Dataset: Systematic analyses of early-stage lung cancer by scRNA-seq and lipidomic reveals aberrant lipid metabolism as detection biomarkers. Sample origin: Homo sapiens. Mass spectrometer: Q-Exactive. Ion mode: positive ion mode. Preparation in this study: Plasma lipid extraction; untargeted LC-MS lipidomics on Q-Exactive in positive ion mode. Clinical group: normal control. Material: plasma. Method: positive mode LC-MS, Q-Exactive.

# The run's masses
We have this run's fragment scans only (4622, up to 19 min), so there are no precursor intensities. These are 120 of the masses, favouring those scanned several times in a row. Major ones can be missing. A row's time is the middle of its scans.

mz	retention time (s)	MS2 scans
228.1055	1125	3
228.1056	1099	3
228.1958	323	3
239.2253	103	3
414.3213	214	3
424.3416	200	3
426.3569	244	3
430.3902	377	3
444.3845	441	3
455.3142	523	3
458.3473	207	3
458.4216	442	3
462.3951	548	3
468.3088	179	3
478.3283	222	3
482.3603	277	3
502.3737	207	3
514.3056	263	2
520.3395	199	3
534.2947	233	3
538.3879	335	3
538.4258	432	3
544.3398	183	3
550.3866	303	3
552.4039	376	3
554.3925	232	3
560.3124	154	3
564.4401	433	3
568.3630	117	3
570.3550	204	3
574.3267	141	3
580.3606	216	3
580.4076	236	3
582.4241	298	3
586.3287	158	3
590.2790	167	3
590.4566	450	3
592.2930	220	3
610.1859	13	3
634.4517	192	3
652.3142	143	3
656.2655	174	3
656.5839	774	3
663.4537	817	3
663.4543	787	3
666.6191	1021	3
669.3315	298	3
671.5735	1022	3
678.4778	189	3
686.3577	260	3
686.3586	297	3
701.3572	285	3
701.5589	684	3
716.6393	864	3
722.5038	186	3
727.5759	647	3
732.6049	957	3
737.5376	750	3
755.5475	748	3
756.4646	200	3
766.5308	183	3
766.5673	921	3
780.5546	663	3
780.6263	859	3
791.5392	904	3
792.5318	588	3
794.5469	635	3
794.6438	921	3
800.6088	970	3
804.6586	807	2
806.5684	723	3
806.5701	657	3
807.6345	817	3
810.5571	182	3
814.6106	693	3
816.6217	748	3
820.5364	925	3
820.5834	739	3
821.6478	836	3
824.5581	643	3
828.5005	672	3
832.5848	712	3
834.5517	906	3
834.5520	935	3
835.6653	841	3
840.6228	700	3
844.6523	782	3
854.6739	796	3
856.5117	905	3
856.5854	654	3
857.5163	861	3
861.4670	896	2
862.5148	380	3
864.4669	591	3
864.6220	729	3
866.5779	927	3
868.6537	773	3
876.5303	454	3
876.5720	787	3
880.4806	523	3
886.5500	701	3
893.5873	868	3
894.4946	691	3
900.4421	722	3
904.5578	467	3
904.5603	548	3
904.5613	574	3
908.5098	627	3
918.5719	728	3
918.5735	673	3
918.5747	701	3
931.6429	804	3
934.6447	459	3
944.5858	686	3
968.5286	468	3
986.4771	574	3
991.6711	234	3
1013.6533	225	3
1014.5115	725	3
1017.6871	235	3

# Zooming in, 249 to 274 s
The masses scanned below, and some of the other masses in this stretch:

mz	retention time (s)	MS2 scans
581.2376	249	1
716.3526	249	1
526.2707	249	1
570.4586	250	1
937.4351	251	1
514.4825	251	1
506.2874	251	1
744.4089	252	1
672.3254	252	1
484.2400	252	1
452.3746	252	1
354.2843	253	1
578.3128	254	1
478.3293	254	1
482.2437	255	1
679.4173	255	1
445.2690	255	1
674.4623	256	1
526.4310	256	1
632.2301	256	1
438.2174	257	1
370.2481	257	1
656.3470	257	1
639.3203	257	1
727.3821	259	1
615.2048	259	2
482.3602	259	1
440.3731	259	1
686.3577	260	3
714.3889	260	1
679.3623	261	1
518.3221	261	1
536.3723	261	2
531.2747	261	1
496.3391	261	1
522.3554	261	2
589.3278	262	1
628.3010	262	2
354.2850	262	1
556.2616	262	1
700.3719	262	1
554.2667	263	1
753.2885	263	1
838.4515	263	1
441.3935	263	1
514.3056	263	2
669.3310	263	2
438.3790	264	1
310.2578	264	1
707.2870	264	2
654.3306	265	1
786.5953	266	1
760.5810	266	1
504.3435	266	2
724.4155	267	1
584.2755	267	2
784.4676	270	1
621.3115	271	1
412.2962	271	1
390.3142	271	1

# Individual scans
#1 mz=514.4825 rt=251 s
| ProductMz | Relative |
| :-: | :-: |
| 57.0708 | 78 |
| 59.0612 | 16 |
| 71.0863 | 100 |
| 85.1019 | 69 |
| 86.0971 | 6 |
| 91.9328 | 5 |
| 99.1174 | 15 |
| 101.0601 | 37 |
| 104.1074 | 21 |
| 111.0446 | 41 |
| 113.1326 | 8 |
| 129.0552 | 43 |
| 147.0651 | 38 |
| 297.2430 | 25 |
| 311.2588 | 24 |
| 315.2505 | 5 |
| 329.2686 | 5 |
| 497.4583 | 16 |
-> Composition C31H64NO4+; not identified further. Class: Fatty Acyls.
Assigned peaks: 57.0708 C4H9+ | 71.0863 C5H11+ | 85.1019 C6H13+ | 99.1174 C7H15+ | 101.0601 C5H9O2+ | 111.0446 C6H7O2+ | 113.1326 C8H17+ | 129.0552 C6H9O3+ | 147.0651 C6H11O4+ | 329.2686 C19H37O4+ | 497.4583 C31H61O4+ (loss of NH3)

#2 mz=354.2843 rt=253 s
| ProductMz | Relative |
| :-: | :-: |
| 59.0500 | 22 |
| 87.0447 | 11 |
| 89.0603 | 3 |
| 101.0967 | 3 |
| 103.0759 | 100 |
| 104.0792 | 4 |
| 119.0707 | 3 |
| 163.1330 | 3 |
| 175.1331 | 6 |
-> Ion C17H40NO6+, likely [M+NH4]+ of C17H36O6; structure open. Class: Organooxygen compounds.
Assigned peaks: 59.0500 C3H7O+ | 87.0447 C4H7O2+ | 103.0759 C5H11O2+ | 175.1331 C9H19O3+
Possible structures for C17H36O6 [M+NH4]+ (probability): 42% CCCCOCCOCCOCOCCOCCOCCCC | 58% not listed

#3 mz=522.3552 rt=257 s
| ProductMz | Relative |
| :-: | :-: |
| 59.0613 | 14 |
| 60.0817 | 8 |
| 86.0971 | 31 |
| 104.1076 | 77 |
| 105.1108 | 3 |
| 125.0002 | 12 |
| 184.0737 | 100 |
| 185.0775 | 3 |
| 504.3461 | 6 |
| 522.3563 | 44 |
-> lysophosphatidylcholine; LPC 18:1; C26H52NO7P; [M+H]+. Double-bond position and branching are not determined.
Assigned peaks: 60.0817 C3H10N+ | 86.0971 C5H12N+ | 104.1076 C5H14NO+ | 125.0002 C2H6O4P+ | 504.3461 C26H51NO6P+ (loss of H2O) | 522.3563 C26H53NO7P+ precursor

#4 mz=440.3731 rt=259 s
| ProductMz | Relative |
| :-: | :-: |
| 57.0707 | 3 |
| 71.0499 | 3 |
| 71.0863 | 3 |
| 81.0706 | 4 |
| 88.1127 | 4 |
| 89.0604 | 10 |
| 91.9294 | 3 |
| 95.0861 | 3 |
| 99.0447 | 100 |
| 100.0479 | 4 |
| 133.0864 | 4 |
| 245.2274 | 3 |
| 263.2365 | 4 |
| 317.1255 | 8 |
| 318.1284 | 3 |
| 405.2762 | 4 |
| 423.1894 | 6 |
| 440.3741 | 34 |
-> Tentative composition C26H50NO4+.
Assigned peaks: 88.1127 C5H14N+ | 99.0447 C5H7O2+ | 440.3741 C26H50NO4+ precursor

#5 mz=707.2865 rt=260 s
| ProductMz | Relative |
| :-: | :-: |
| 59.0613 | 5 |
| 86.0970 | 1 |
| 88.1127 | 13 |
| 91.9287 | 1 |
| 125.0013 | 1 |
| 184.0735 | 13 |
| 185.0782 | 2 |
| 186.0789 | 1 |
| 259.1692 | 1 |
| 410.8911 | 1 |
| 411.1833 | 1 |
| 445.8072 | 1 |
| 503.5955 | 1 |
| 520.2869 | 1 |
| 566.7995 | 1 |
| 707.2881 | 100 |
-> By mass alone: 88.1127 C5H14N+, 86.0970 C5H12N+, 59.0613 C2H7N2+.

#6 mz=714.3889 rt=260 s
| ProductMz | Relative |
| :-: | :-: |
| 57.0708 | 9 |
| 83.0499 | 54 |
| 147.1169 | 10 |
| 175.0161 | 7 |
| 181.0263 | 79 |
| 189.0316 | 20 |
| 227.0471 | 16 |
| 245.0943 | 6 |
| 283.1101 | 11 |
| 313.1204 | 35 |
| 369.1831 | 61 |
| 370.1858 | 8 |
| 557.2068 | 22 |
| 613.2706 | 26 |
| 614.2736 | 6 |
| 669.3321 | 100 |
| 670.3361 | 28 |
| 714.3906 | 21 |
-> Mass differences fit C2H7N to 669.3321. By mass alone: 57.0708 C4H9+.

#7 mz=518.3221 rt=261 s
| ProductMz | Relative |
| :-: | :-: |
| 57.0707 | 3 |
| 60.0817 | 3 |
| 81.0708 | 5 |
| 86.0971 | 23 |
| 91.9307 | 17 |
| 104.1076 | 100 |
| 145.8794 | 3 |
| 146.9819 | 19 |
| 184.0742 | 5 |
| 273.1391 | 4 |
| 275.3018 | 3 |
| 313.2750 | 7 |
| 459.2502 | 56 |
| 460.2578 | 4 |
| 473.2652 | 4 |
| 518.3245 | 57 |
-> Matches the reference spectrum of LPC 16:0: C24H50NO7P, ion [M+Na]+. Branching and the place of the chain on the backbone are not determined. Compound class: lysophosphatidylcholine.
Assigned peaks: 57.0707 C4H9+ | 60.0817 C3H10N+ | 86.0971 C5H12N+ | 104.1076 C5H14NO+ | 146.9819 C2H5NaO4P+ | 313.2750 C19H37O3+ | 459.2502 C21H41NaO7P+ (loss of C3H9N) | 518.3245 C24H50NNaO7P+ precursor

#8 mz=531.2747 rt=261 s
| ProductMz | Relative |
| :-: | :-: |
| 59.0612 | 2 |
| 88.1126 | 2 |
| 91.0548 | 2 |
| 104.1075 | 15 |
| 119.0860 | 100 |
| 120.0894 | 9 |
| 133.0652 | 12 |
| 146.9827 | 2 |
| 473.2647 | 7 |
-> By mass alone: 119.0860 C9H11+, 104.1075 C5H14NO+.

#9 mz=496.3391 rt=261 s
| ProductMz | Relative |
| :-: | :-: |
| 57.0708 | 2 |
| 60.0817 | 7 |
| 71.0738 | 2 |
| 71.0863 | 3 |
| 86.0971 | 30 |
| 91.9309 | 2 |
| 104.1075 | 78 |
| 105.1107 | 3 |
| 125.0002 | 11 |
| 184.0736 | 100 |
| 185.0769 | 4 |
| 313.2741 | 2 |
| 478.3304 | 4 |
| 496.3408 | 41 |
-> [M+H]+ of LPC 16:0, C24H50NO7P (rule-based lipid annotation).
Assigned peaks: 60.0817 C3H10N+ | 86.0971 C5H12N+ | 104.1075 C5H14NO+ | 125.0002 C2H6O4P+ | 478.3304 C24H49NO6P+ (loss of H2O) | 496.3408 C24H51NO7P+ precursor

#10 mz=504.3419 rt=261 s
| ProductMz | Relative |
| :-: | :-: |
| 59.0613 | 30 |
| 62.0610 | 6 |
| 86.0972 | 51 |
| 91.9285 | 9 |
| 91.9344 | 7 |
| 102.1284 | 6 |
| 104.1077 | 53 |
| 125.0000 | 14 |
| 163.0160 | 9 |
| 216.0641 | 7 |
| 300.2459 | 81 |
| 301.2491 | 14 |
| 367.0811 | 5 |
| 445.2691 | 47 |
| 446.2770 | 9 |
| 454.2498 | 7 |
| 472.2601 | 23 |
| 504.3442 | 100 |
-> Tentatively the lipid LPC O-16:0 (C24H52NO6P, [M+Na]+).
Assigned peaks: 62.0610 C2H8NO+ | 86.0972 C5H12N+ | 102.1284 C6H16N+ | 104.1077 C5H14NO+ | 445.2691 C21H43NaO6P+ (loss of C3H9N) | 504.3442 C24H52NNaO6P+ precursor

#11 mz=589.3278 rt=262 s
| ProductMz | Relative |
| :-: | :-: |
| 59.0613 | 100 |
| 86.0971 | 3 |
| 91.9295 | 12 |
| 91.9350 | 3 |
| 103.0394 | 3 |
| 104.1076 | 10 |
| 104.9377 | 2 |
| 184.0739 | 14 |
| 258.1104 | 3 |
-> By mass alone: 104.1076 C5H14NO+, 59.0613 C2H7N2+.

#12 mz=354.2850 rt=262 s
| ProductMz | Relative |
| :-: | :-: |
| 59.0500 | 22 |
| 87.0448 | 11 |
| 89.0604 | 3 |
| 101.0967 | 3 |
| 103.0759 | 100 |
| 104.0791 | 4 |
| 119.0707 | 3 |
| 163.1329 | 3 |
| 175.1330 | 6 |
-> Ion C17H40NO6+, likely [M+NH4]+ of C17H36O6; structure open.
Assigned peaks: 59.0500 C3H7O+ | 87.0448 C4H7O2+ | 103.0759 C5H11O2+ | 175.1330 C9H19O3+
Possible structures for C17H36O6 [M+NH4]+ (probability): 42% CCCCOCCOCCOCOCCOCCOCCCC | 58% not listed

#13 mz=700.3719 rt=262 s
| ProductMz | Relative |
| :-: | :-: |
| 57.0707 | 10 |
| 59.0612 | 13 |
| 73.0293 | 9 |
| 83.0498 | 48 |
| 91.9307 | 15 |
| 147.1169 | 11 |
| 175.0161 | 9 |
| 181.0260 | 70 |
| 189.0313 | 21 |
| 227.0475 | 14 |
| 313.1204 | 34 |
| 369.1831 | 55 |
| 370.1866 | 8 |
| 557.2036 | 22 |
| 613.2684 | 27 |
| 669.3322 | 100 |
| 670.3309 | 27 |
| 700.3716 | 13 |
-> Mass differences fit CH5N to 669.3322. Formula candidates: C42H49F3N3O3+ 0.84. Top candidate: [M+H]+ of C42H48F3N3O3. Assuming C42H49F3N3O3+: assigned product ions: 670.3309 C40H43F3N3O3+, 669.3322 C41H44F3N2O3+, 613.2684 C37H36F3N2O3+, 557.2036 C33H28F3N2O3+, 313.1204 C20H16F3+, 227.0475 C12H7N2O3+, 189.0313 C9H5N2O3+, 181.0260 C10H4F3+, 147.1169 C11H15+, 83.0498 C5H7O+, 73.0293 C3H5O2+, 59.0612 C2H7N2+, 57.0707 C4H9+.

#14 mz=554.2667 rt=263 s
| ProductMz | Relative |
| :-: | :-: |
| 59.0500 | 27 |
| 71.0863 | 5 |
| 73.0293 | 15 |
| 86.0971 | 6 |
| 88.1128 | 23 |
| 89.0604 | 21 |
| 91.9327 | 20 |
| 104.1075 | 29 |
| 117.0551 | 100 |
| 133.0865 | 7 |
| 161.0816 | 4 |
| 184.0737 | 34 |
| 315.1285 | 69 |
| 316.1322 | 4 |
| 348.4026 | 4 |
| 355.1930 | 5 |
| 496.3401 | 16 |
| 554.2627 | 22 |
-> By mass alone: 117.0551 C5H9O3+, 104.1075 C5H14NO+, 89.0604 C4H9O2+, 88.1128 C5H14N+, 86.0971 C5H12N+, 73.0293 C3H5O2+, 71.0863 C5H11+, 59.0500 C3H7O+. Often a marker: 104.1075 (choline), 89.0604 (polyethylene glycol unit); isomers are possible.

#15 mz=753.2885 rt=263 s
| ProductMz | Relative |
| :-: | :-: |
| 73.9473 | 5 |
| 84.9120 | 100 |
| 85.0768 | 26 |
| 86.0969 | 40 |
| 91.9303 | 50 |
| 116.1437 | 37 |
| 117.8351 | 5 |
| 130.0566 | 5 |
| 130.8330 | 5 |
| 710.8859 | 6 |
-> By mass alone: 116.1437 C7H18N+, 86.0969 C5H12N+, 85.0768 C4H9N2+. Often a marker: 86.0969 (leucine or isoleucine immonium); isomers are possible.

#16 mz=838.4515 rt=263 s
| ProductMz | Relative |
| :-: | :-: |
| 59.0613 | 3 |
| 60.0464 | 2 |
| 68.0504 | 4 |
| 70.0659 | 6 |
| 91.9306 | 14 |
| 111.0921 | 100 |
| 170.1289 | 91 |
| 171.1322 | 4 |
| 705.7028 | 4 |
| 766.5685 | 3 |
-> By mass alone: 111.0921 C6H11N2+, 70.0659 C4H8N+.

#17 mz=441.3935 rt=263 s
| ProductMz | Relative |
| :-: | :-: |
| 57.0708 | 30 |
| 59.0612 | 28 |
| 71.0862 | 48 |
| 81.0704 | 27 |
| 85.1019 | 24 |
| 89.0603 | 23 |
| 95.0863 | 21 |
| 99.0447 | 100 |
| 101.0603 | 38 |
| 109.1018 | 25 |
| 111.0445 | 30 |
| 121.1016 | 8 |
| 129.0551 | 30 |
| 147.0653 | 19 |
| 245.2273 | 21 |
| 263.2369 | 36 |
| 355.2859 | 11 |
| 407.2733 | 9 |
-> Ion C27H53O4+, likely [M+H]+ of C27H52O4; structure open. Class: Fatty Acyls.
Assigned peaks: 57.0708 C4H9+ | 71.0862 C5H11+ | 81.0704 C6H9+ | 85.1019 C6H13+ | 95.0863 C7H11+ | 99.0447 C5H7O2+ | 101.0603 C5H9O2+ | 109.1018 C8H13+ | 111.0445 C6H7O2+ | 121.1016 C9H13+ | 129.0551 C6H9O3+ | 147.0653 C6H11O4+ | 355.2859 C21H39O4+ (loss of C6H14)

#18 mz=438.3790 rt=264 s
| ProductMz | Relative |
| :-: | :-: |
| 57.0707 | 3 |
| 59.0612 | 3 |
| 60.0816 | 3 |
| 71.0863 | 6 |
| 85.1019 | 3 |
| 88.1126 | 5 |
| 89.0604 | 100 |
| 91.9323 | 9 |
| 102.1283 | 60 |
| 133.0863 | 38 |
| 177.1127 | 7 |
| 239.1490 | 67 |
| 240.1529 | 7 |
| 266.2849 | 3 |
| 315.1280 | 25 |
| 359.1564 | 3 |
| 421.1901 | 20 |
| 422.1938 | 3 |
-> Tentative composition C23H52NO6+.
Assigned peaks: 71.0863 C5H11+ | 239.1490 C10H23O6+

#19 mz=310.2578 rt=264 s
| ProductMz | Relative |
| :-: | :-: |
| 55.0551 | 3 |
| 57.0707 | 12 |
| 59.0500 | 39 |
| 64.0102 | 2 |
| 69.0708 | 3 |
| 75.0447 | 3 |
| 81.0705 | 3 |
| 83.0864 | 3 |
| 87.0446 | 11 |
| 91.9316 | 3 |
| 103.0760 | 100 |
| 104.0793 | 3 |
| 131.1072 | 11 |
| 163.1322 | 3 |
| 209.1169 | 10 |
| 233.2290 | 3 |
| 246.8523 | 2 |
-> Ion C15H36NO5+, likely [M+NH4]+ of C15H32O5; structure open. Class: Organooxygen compounds.
Assigned peaks: 57.0707 C4H9+ | 59.0500 C3H7O+ | 87.0446 C4H7O2+ | 103.0760 C5H11O2+ | 131.1072 C7H15O2+
Possible structures for C15H32O5 [M+NH4]+ (probability): 19% CCCCOCCOCCOCOCCOCCCC (in silico) | 81% not listed

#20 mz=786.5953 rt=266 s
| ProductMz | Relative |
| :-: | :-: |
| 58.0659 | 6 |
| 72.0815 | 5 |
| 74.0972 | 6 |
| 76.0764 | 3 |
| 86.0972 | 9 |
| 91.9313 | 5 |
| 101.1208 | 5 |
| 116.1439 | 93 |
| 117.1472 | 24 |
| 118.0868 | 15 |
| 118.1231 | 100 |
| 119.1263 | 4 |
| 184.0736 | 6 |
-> By mass alone: 118.1231 C6H16NO+, 118.0868 C5H12NO2+, 116.1439 C7H18N+, 86.0972 C5H12N+, 74.0972 C4H12N+, 58.0659 C3H8N+.

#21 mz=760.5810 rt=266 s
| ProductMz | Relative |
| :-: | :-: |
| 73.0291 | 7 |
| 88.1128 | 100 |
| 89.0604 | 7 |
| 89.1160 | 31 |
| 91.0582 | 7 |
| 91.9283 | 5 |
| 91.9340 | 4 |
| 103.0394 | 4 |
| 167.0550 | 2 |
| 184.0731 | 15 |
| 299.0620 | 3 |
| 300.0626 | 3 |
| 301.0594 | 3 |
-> Ion C42H83NO8P+, likely [M+H]+ of C42H82NO8P; structure open. Class: Glycerophospholipids. A better scan would help confirm this.
Assigned peaks: 73.0291 C3H5O2+ | 88.1128 C5H14N+

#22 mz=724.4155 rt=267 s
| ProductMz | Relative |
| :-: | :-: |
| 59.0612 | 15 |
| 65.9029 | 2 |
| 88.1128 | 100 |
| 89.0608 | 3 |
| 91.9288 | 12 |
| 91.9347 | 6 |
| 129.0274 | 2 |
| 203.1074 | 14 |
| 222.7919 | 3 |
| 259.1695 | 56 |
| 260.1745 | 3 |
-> By mass alone: 88.1128 C5H14N+, 59.0612 C2H7N2+.

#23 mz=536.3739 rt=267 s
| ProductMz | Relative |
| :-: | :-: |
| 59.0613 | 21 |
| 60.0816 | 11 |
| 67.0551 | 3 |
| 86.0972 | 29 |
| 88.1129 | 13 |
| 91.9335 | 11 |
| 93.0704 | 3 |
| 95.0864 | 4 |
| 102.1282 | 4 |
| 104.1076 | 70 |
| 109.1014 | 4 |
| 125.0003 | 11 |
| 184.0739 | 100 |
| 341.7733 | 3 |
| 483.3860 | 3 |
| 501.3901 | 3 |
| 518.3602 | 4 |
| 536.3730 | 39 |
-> Lipid: LPC 19:1 (C27H54NO7P, [M+H]+).
Assigned peaks: 60.0816 C3H10N+ | 86.0972 C5H12N+ | 88.1129 C5H14N+ | 104.1076 C5H14NO+ | 109.1014 C8H13+ | 125.0003 C2H6O4P+ | 536.3730 C27H55NO7P+ precursor

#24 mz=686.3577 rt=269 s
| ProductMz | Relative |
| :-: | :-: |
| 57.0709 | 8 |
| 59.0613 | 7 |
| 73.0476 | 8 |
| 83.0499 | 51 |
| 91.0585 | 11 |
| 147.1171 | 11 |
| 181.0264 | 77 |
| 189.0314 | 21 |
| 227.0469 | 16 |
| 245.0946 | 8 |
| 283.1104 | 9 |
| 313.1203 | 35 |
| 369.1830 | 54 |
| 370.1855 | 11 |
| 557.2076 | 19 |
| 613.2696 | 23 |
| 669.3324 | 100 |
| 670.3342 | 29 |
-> Ion C34H58NO9P2+, likely [M+NH4]+ of C34H54O9P2; structure open.
Assigned peaks: 57.0709 C4H9+ | 83.0499 C5H7O+ | 147.1171 C11H15+ | 181.0264 C5H10O5P+ | 189.0314 C7H10O4P+ | 227.0469 C10H12O4P+ | 245.0946 C11H18O4P+ | 283.1104 C14H20O4P+ | 313.1203 C15H22O5P+ | 369.1830 C19H30O5P+ | 557.2076 C26H39O9P2+ | 613.2696 C30H47O9P2+ (loss of C4H11N) | 669.3324 C34H55O9P2+ (loss of NH3)

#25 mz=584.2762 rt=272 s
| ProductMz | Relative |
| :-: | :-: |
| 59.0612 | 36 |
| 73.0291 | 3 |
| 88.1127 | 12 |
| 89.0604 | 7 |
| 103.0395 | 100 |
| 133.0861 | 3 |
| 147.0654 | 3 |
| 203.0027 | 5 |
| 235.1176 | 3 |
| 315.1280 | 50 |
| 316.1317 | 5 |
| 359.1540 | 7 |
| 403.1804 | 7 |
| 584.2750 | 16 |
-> Tentative composition C27H48Cl2NO8+.
Assigned peaks: 103.0395 C4H7O3+ | 203.0027 C9H9Cl2O+ | 315.1280 C17H25Cl2O+ | 359.1540 C19H29Cl2O2+ | 403.1804 C21H33Cl2O3+ | 584.2750 C27H48Cl2NO8+ precursor
Possible structures for C27H44Cl2O8 [M+NH4]+ (probability): 8% CCCCCCCCCc1cc(Cl)c(OCCOCCOCCOCCOCCOCC(=O)O)c(Cl)c1 (in silico) | 3% CCCCCCCCCc1ccc(OCCOCCOCCOCCOCCOCC(=O)O)c(Cl)c1Cl (in silico) | 89% not listed

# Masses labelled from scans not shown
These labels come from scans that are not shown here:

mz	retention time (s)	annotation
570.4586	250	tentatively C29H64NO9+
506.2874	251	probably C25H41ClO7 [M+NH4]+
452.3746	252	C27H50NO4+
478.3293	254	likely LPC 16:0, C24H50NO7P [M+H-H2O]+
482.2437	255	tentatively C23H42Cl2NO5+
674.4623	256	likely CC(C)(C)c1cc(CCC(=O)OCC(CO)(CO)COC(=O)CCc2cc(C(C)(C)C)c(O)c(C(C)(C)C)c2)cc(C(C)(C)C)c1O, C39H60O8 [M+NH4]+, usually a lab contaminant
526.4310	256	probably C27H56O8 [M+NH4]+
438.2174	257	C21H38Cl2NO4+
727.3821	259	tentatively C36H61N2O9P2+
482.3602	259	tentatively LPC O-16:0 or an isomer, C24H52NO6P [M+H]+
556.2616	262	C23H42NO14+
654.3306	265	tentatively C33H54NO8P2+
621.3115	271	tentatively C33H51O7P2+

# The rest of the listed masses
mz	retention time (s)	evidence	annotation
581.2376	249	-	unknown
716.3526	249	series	probably a PEG-type polymer or detergent, one of a series with steps of C2H4O
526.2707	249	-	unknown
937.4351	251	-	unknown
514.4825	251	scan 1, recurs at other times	C31H64NO4+ (perhaps background, or a peak's tail)
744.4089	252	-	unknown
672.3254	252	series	probably a PEG-type polymer or detergent, one of a series with steps of C2H4O
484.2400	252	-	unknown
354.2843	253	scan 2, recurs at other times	probably C17H36O6 [M+NH4]+ (perhaps background, or a peak's tail)
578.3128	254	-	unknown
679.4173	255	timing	probably [M+Na]+ of the molecule that gives 674.4623 (C39H60O8), usually a lab contaminant
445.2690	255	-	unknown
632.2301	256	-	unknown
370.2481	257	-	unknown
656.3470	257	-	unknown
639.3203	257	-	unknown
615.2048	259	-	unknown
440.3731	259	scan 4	tentatively C26H50NO4+
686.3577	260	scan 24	probably C34H54O9P2 [M+NH4]+
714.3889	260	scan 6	unknown
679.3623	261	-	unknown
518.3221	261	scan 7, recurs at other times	putatively LPC 16:0, C24H50NO7P [M+Na]+ (perhaps background, or a peak's tail)
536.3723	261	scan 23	LPC 19:1, C27H54NO7P [M+H]+
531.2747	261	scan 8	unknown
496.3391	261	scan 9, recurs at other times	LPC 16:0, C24H50NO7P [M+H]+ (perhaps background, or a peak's tail)
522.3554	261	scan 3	LPC 18:1, C26H52NO7P [M+H]+
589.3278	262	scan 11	unknown
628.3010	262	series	probably a PEG-type polymer or detergent, one of a series with steps of C2H4O
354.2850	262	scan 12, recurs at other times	probably C17H36O6 [M+NH4]+ (perhaps background, or a peak's tail)
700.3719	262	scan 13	unknown
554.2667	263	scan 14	unknown
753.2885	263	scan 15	unknown
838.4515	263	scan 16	unknown
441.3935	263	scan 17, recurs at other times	probably C27H52O4 [M+H]+ (perhaps background, or a peak's tail)
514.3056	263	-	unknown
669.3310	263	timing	probably [M+H]+ of the molecule that gives 686.3577 (C34H54O9P2)
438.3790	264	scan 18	tentatively C23H52NO6+
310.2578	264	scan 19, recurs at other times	probably C15H32O5 [M+NH4]+ (perhaps background, or a peak's tail)
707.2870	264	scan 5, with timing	probably [M+K]+ of the molecule that gives 686.3577 (C34H54O9P2)
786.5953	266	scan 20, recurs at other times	unknown (perhaps background, or a peak's tail)
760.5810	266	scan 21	probably C42H82NO8P [M+H]+
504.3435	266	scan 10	tentatively LPC O-16:0, C24H52NO6P [M+Na]+
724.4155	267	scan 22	unknown
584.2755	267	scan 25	tentatively C27H48Cl2NO8+, in a PEG-type series, so probably a contaminant
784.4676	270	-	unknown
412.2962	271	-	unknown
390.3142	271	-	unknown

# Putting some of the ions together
- At 256 s, 2 masses probably come from one molecule, likely CC(C)(C)c1cc(CCC(=O)OCC(CO)(CO)COC(=O)CCc2cc(C(C)(C)C)c(O)c(C(C)(C)C)c2)cc(C(C)(C)C)c1O (C39H60O8), usually a lab contaminant: 674.4623 [M+NH4]+ and 679.4173 [M+Na]+.
- At 260 s, 3 masses probably come from one molecule, C34H54O9P2: 686.3577 [M+NH4]+, 669.3310 [M+H]+ and 707.2870 [M+K]+.